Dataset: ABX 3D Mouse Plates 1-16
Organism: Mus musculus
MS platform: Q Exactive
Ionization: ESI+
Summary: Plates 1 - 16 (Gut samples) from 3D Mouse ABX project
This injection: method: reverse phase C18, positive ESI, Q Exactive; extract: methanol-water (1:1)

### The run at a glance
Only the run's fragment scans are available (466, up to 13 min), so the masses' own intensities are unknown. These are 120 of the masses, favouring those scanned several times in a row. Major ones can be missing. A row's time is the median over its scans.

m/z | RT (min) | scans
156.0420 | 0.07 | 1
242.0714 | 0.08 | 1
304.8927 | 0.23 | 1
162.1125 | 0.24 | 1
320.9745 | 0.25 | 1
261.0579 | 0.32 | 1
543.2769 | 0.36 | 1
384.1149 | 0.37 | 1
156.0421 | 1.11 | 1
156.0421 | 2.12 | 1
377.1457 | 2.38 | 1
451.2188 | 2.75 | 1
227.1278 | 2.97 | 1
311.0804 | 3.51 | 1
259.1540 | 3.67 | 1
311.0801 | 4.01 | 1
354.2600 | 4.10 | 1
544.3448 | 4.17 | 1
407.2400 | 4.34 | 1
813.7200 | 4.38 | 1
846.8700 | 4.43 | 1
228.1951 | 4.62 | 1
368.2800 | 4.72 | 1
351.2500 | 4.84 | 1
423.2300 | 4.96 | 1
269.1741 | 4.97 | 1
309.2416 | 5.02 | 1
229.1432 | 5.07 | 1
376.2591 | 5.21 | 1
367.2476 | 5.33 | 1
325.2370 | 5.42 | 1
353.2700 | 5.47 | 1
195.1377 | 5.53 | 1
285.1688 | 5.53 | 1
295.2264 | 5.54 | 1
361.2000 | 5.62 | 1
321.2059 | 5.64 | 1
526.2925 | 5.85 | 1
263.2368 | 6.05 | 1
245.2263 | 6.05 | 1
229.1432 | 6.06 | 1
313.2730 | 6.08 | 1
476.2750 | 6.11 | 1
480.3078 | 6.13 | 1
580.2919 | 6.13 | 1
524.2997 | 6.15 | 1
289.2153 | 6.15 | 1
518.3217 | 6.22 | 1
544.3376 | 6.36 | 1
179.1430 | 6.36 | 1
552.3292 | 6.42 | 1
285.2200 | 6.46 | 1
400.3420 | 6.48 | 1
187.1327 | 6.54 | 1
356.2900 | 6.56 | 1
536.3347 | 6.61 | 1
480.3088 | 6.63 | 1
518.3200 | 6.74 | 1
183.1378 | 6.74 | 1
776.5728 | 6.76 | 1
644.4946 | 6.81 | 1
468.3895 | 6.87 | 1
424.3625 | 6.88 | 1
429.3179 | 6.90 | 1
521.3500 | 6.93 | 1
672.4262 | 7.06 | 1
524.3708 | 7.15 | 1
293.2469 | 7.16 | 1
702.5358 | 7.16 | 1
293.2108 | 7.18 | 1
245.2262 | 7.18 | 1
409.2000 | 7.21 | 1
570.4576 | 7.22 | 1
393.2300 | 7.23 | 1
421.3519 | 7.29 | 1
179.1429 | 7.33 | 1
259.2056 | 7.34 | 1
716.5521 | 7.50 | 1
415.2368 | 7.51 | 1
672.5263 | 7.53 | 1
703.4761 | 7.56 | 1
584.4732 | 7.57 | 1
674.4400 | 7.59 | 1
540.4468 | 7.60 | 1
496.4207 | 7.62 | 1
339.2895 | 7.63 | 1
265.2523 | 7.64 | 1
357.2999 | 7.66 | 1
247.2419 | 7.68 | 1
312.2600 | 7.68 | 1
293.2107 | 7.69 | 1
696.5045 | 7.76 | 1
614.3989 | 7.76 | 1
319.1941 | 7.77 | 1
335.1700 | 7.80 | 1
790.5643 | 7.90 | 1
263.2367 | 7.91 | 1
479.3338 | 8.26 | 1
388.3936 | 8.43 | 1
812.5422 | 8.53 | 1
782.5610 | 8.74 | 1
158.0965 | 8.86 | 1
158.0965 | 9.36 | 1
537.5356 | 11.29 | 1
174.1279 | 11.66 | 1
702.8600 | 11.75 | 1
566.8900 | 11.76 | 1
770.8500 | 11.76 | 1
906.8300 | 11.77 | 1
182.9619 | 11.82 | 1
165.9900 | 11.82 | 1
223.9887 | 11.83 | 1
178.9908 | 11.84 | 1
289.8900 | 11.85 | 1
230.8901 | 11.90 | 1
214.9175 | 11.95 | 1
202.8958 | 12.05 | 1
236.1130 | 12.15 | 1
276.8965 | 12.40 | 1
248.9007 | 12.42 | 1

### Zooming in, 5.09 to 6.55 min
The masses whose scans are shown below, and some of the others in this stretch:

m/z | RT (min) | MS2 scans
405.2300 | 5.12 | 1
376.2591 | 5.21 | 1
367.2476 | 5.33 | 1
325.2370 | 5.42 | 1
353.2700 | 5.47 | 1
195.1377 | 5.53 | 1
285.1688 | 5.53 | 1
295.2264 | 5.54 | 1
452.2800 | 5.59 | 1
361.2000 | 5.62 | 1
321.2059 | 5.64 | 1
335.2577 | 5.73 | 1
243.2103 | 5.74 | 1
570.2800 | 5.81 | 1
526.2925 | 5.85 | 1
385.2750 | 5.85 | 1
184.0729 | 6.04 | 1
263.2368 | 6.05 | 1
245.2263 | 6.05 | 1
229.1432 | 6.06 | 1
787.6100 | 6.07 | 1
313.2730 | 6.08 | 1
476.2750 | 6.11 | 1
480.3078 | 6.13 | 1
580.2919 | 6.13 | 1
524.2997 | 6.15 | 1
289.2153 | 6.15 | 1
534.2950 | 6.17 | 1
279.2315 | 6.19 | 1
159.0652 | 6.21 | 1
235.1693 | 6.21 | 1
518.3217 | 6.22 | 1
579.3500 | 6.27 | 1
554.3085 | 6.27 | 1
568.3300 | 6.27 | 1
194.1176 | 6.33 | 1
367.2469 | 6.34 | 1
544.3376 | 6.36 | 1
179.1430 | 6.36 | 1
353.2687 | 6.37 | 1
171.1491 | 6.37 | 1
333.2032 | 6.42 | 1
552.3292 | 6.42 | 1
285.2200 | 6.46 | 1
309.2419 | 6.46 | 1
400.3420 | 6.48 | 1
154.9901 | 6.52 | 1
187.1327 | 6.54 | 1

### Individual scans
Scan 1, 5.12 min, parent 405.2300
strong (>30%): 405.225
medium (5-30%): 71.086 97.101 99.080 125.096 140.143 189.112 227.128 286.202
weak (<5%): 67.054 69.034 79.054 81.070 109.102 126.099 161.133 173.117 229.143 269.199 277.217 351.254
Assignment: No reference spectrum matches. No confident formula. Small ions: 173.117 C9H17O3+, 161.133 C12H17+, 140.143 C9H18N+, 125.096 C8H13O+, 109.102 C8H13+, 99.080 C6H11O+, 97.101 C7H13+, 81.070 C6H9+, 79.054 C6H7+, 71.086 C5H11+, 69.034 C4H5O+, 67.054 C5H7+.

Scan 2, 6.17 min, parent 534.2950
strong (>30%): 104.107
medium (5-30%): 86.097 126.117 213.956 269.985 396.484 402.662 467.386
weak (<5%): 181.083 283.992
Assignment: Probably LPC 16:0 or its isomer PC O-16:0, C24H50NO7P, as [M+K]+. This scan alone may not settle the call.
Fragment ions:
  m/z 86.097 C5H12N+
  m/z 104.107 C5H14NO+

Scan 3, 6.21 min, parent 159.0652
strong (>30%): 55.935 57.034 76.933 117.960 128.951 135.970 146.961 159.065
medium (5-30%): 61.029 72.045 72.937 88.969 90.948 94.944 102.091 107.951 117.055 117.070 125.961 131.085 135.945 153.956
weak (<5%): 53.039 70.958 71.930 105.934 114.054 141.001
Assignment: C7H11O4+; most likely C7H10O4 as [M+H]+. No structure assigned.

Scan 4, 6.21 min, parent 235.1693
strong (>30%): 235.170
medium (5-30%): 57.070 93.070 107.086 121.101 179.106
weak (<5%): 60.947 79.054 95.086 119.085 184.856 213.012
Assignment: [M+H]+ of C15H22O2, probably 3,5-Ditert-butyl-4-hydroxybenzaldehyde, CC(C)(C)c1cc(C=O)cc(C(C)(C)C)c1O.
Possible structures for C15H22O2 [M+H]+ (probability):
  0.74 3,5-Ditert-butyl-4-hydroxybenzaldehyde, CC(C)(C)c1cc(C=O)cc(C(C)(C)C)c1O
  0.08 3,5-Di-tert-butylsalicylaldehyde, CC(C)(C)c1cc(C=O)c(O)c(C(C)(C)C)c1
  0.07 3,5-Di-tert-butylbenzoic acid, CC(C)(C)c1cc(C(=O)O)cc(C(C)(C)C)c1
  0.11 other
Fragment ions:
  m/z 57.070 C4H9+ (piece *C(C)(C)C)
  m/z 79.054 C6H7+
  m/z 93.070 C7H9+
  m/z 95.086 C7H11+
  m/z 107.086 C8H11+
  m/z 119.085 C9H11+
  m/z 121.101 C9H13+
  m/z 179.106 C11H15O2+ (piece *c1cc(C=O)cc(C(C)(C)C)c1O)
  m/z 235.170 precursor

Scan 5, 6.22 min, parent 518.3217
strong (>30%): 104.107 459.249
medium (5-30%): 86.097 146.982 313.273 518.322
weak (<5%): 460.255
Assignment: Elutes with scan 2, and the two masses fit one molecule, C24H50NO7P, as [M+K]+ there and [M+Na]+ here. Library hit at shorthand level: LPC 16:0 | C24H50NO7P | [M+Na]+. Belongs to lysophosphatidylcholine.
Fragment ions:
  m/z 86.097 C5H12N+
  m/z 104.107 C5H14NO+
  m/z 146.982 C2H5NaO4P+
  m/z 313.273 C19H37O3+
  m/z 459.249 C21H41NaO7P+
  m/z 518.322 precursor

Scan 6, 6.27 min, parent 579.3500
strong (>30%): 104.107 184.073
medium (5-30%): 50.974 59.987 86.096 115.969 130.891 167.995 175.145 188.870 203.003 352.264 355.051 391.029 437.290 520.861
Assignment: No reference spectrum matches. No confident formula. Small ions: 104.107 C5H14NO+, 86.096 C5H12N+. Commonly read as 104.107 (choline), though other structures fit.

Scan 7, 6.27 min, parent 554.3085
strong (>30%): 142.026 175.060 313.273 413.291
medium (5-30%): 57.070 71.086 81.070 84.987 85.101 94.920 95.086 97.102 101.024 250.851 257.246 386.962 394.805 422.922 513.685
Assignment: Probably PE 20:1;O2, C25H48NO10P, as [M+H]+.
Fragment ions:
  m/z 57.070 C4H9+
  m/z 71.086 C5H11+
  m/z 81.070 C6H9+
  m/z 85.101 C6H13+
  m/z 95.086 C7H11+
  m/z 97.102 C7H13+
  m/z 101.024 C4H5O3+
  m/z 142.026 C2H9NO4P+
  m/z 175.060 C7H11O5+
  m/z 313.273 C19H37O3+
  m/z 413.291 C23H41O6+

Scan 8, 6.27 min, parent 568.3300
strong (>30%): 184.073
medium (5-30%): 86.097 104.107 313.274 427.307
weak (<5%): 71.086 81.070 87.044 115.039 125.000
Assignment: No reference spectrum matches. No confident formula. Small ions: 104.107 C5H14NO+, 86.097 C5H12N+.

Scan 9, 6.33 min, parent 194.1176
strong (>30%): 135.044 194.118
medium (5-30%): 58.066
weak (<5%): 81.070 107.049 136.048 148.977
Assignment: [M]+ of C11H16NO2; best candidate, uncertain: (4-carboxyphenyl)methyl-trimethylazanium, C[N+](C)(C)Cc1ccc(C(=O)O)cc1.
Possible structures for C11H16NO2 [M]+ (probability):
  0.57 (4-carboxyphenyl)methyl-trimethylazanium, C[N+](C)(C)Cc1ccc(C(=O)O)cc1
  0.06 (3-carboxyphenyl)methyl-trimethylazanium, C[N+](C)(C)Cc1cccc(C(=O)O)c1
  0.37 other
Fragment ions:
  m/z 58.066 C3H8N+
  m/z 107.049 C7H7O+
  m/z 135.044 C8H7O2+
  m/z 194.118 precursor

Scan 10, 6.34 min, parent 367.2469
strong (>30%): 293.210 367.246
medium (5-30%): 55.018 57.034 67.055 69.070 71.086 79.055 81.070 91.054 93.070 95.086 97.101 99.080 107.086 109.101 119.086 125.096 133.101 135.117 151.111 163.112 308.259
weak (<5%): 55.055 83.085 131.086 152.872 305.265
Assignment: Ion formula C21H35O5+; adduct and structure open.
Fragment ions:
  m/z 55.018 C3H3O+
  m/z 55.055 C4H7+
  m/z 57.034 C3H5O+
  m/z 67.055 C5H7+
  m/z 69.070 C5H9+
  m/z 71.086 C5H11+
  m/z 79.055 C6H7+
  m/z 81.070 C6H9+
  m/z 83.085 C6H11+
  m/z 91.054 C7H7+
  m/z 93.070 C7H9+
  m/z 95.086 C7H11+
  m/z 97.101 C7H13+
  m/z 99.080 C6H11O+
  m/z 107.086 C8H11+
  m/z 109.101 C8H13+
  m/z 119.086 C9H11+
  m/z 125.096 C8H13O+
  m/z 131.086 C10H11+
  m/z 133.101 C10H13+
  m/z 135.117 C10H15+
  m/z 151.111 C10H15O+
  m/z 163.112 C11H15O+
  m/z 367.246 precursor

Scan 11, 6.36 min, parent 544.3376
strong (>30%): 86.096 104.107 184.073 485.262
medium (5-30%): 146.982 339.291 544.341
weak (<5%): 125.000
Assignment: C26H52NNaO7P+; most likely C26H52NO7P as [M+Na]+. No structure assigned. Class: Glycerophospholipids.
Fragment ions:
  m/z 86.096 C5H12N+
  m/z 104.107 C5H14NO+
  m/z 146.982 C2H5NaO4P+
  m/z 339.291 C21H39O3+
  m/z 544.341 precursor

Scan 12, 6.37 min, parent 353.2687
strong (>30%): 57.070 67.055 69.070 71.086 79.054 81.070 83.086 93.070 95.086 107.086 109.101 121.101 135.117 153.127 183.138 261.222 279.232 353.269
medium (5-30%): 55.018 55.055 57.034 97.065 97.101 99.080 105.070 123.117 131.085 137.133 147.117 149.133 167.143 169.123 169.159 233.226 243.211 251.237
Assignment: Tentatively the lipid MG 18:3 (C21H36O4, [M+H]+).
Fragment ions:
  m/z 55.018 C3H3O+
  m/z 55.055 C4H7+
  m/z 57.034 C3H5O+
  m/z 57.070 C4H9+
  m/z 67.055 C5H7+
  m/z 69.070 C5H9+
  m/z 71.086 C5H11+
  m/z 79.054 C6H7+
  m/z 81.070 C6H9+
  m/z 83.086 C6H11+
  m/z 93.070 C7H9+
  m/z 95.086 C7H11+
  m/z 97.065 C6H9O+
  m/z 97.101 C7H13+
  m/z 99.080 C6H11O+
  m/z 105.070 C8H9+
  m/z 107.086 C8H11+
  m/z 109.101 C8H13+
  m/z 121.101 C9H13+
  m/z 123.117 C9H15+
  m/z 131.085 C10H11+
  m/z 135.117 C10H15+
  m/z 137.133 C10H17+
  m/z 147.117 C11H15+
  m/z 149.133 C11H17+
  m/z 153.127 C10H17O+
  m/z 167.143 C11H19O+
  m/z 169.123 C10H17O2+
  m/z 169.159 C11H21O+
  m/z 183.138 C11H19O2+
  m/z 233.226 C17H29+
  m/z 243.211 C18H27+
  m/z 251.237 C17H31O+
  m/z 261.222 C18H29O+
  m/z 279.232 C18H31O2+
  m/z 353.269 precursor

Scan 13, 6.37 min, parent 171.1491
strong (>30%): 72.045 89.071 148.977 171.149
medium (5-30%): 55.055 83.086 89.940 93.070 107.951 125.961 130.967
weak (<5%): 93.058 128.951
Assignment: [M+H]+ of C9H18N2O; a weak lead is 3-Cyclohexyl-1,1-dimethylurea, CN(C)C(=O)NC1CCCCC1 or something close to it.
Possible structures for C9H18N2O [M+H]+ (probability):
  0.35 3-Cyclohexyl-1,1-dimethylurea, CN(C)C(=O)NC1CCCCC1
  0.65 other
Fragment ions:
  m/z 55.055 C4H7+
  m/z 72.045 C3H6NO+
  m/z 83.086 C6H11+
  m/z 89.071 C3H9N2O+
  m/z 93.070 C7H9+
  m/z 171.149 precursor

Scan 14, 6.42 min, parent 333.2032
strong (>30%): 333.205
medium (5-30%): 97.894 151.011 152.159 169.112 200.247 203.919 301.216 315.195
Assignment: Ion formula C18H30NaO4+; adduct and structure open. This scan alone may not settle the call.

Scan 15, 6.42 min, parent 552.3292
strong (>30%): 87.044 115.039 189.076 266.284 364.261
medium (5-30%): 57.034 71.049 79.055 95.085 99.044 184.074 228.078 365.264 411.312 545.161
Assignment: Best ion formula, uncertain: C26H51NO9P+.
Fragment ions:
  m/z 57.034 C3H5O+
  m/z 71.049 C4H7O+
  m/z 79.055 C6H7+
  m/z 87.044 C4H7O2+
  m/z 95.085 C7H11+
  m/z 99.044 C5H7O2+
  m/z 115.039 C5H7O3+
  m/z 184.074 C5H15NO4P+
  m/z 189.076 C8H13O5+
  m/z 228.078 C10H15NO3P+
  m/z 266.284 C18H36N+
  m/z 364.261 C18H39NO4P+
  m/z 411.312 C24H43O5+

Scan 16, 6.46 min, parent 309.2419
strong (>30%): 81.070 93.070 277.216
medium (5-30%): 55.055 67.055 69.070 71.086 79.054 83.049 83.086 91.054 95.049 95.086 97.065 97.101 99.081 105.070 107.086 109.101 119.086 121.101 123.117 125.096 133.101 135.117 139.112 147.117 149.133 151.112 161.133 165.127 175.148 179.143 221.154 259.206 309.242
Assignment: Probably FA 18:3;O methyl ester, C19H32O3, as [M+H]+.
Fragment ions:
  m/z 55.055 C4H7+
  m/z 67.055 C5H7+
  m/z 69.070 C5H9+
  m/z 71.086 C5H11+
  m/z 79.054 C6H7+
  m/z 81.070 C6H9+
  m/z 83.049 C5H7O+
  m/z 83.086 C6H11+
  m/z 91.054 C7H7+
  m/z 93.070 C7H9+
  m/z 95.049 C6H7O+
  m/z 95.086 C7H11+
  m/z 97.065 C6H9O+
  m/z 97.101 C7H13+
  m/z 99.081 C6H11O+
  m/z 105.070 C8H9+
  m/z 107.086 C8H11+
  m/z 109.101 C8H13+
  m/z 119.086 C9H11+
  m/z 121.101 C9H13+
  m/z 123.117 C9H15+
  m/z 125.096 C8H13O+
  m/z 133.101 C10H13+
  m/z 135.117 C10H15+
  m/z 139.112 C9H15O+
  m/z 147.117 C11H15+
  m/z 149.133 C11H17+
  m/z 151.112 C10H15O+
  m/z 161.133 C12H17+
  m/z 165.127 C11H17O+
  m/z 175.148 C13H19+
  m/z 179.143 C12H19O+
  m/z 221.154 C14H21O2+
  m/z 259.206 C18H27O+
  m/z 277.216 C18H29O2+
  m/z 309.242 precursor

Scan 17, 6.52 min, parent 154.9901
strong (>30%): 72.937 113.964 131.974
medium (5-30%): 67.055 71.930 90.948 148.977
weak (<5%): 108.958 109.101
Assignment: Reads as inorganic or metal-containing ion.

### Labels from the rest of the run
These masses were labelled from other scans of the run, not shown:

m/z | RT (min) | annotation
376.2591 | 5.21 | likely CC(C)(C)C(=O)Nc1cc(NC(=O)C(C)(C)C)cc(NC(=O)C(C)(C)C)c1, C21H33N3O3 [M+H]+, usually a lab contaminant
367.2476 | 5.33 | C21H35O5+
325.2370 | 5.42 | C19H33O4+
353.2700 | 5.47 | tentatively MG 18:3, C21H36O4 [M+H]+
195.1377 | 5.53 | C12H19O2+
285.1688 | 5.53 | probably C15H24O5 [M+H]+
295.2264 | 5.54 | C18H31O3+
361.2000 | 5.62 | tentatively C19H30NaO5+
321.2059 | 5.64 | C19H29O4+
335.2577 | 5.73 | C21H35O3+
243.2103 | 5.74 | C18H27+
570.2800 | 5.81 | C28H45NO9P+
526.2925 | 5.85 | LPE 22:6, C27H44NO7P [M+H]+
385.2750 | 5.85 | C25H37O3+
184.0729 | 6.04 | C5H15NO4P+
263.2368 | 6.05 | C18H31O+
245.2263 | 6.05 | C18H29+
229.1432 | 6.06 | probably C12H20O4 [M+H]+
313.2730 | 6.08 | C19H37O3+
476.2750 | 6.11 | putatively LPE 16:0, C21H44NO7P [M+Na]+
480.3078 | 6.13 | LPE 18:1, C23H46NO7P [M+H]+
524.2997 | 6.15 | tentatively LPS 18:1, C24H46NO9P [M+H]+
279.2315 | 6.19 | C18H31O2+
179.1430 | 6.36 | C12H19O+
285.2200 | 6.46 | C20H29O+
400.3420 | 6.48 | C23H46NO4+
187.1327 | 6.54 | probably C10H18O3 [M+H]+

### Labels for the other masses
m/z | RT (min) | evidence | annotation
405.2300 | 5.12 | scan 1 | unlabelled
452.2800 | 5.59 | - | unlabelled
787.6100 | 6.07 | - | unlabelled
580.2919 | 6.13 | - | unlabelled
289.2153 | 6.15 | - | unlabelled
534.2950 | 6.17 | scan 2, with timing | probably [M+K]+ of the molecule that gives 518.3217 (putatively LPC 16:0)
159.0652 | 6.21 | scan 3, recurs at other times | probably C7H10O4 [M+H]+ (perhaps background, or a peak's tail)
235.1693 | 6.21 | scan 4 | likely 3,5-Ditert-butyl-4-hydroxybenzaldehyde, C15H22O2 [M+H]+, usually a lab contaminant
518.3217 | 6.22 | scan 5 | putatively LPC 16:0, C24H50NO7P [M+Na]+
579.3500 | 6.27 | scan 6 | unlabelled
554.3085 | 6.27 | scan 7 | likely PE 20:1;O2, C25H48NO10P [M+H]+
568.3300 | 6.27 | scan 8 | unlabelled
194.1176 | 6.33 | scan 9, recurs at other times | tentatively (4-carboxyphenyl)methyl-trimethylazanium, C11H16NO2 [M]+, usually a lab contaminant (perhaps background, or a peak's tail)
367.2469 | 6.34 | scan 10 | C21H35O5+
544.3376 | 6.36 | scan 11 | probably C26H52NO7P [M+Na]+
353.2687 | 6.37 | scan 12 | tentatively MG 18:3, C21H36O4 [M+H]+
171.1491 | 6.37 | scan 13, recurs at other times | tentatively 3-Cyclohexyl-1,1-dimethylurea or an isomer, C9H18N2O [M+H]+ (perhaps background, or a peak's tail)
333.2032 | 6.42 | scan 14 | probably C18H30NaO4+
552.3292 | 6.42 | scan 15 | tentatively C26H51NO9P+
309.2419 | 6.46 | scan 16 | likely FA 18:3;O methyl ester, C19H32O3 [M+H]+
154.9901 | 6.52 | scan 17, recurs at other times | probably an inorganic or metal-containing ion (perhaps background, or a peak's tail)

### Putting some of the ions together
- At 6.22 min, 2 masses probably come from one molecule, putatively LPC 16:0 (C24H50NO7P): 518.3217 [M+Na]+ and 534.2950 [M+K]+.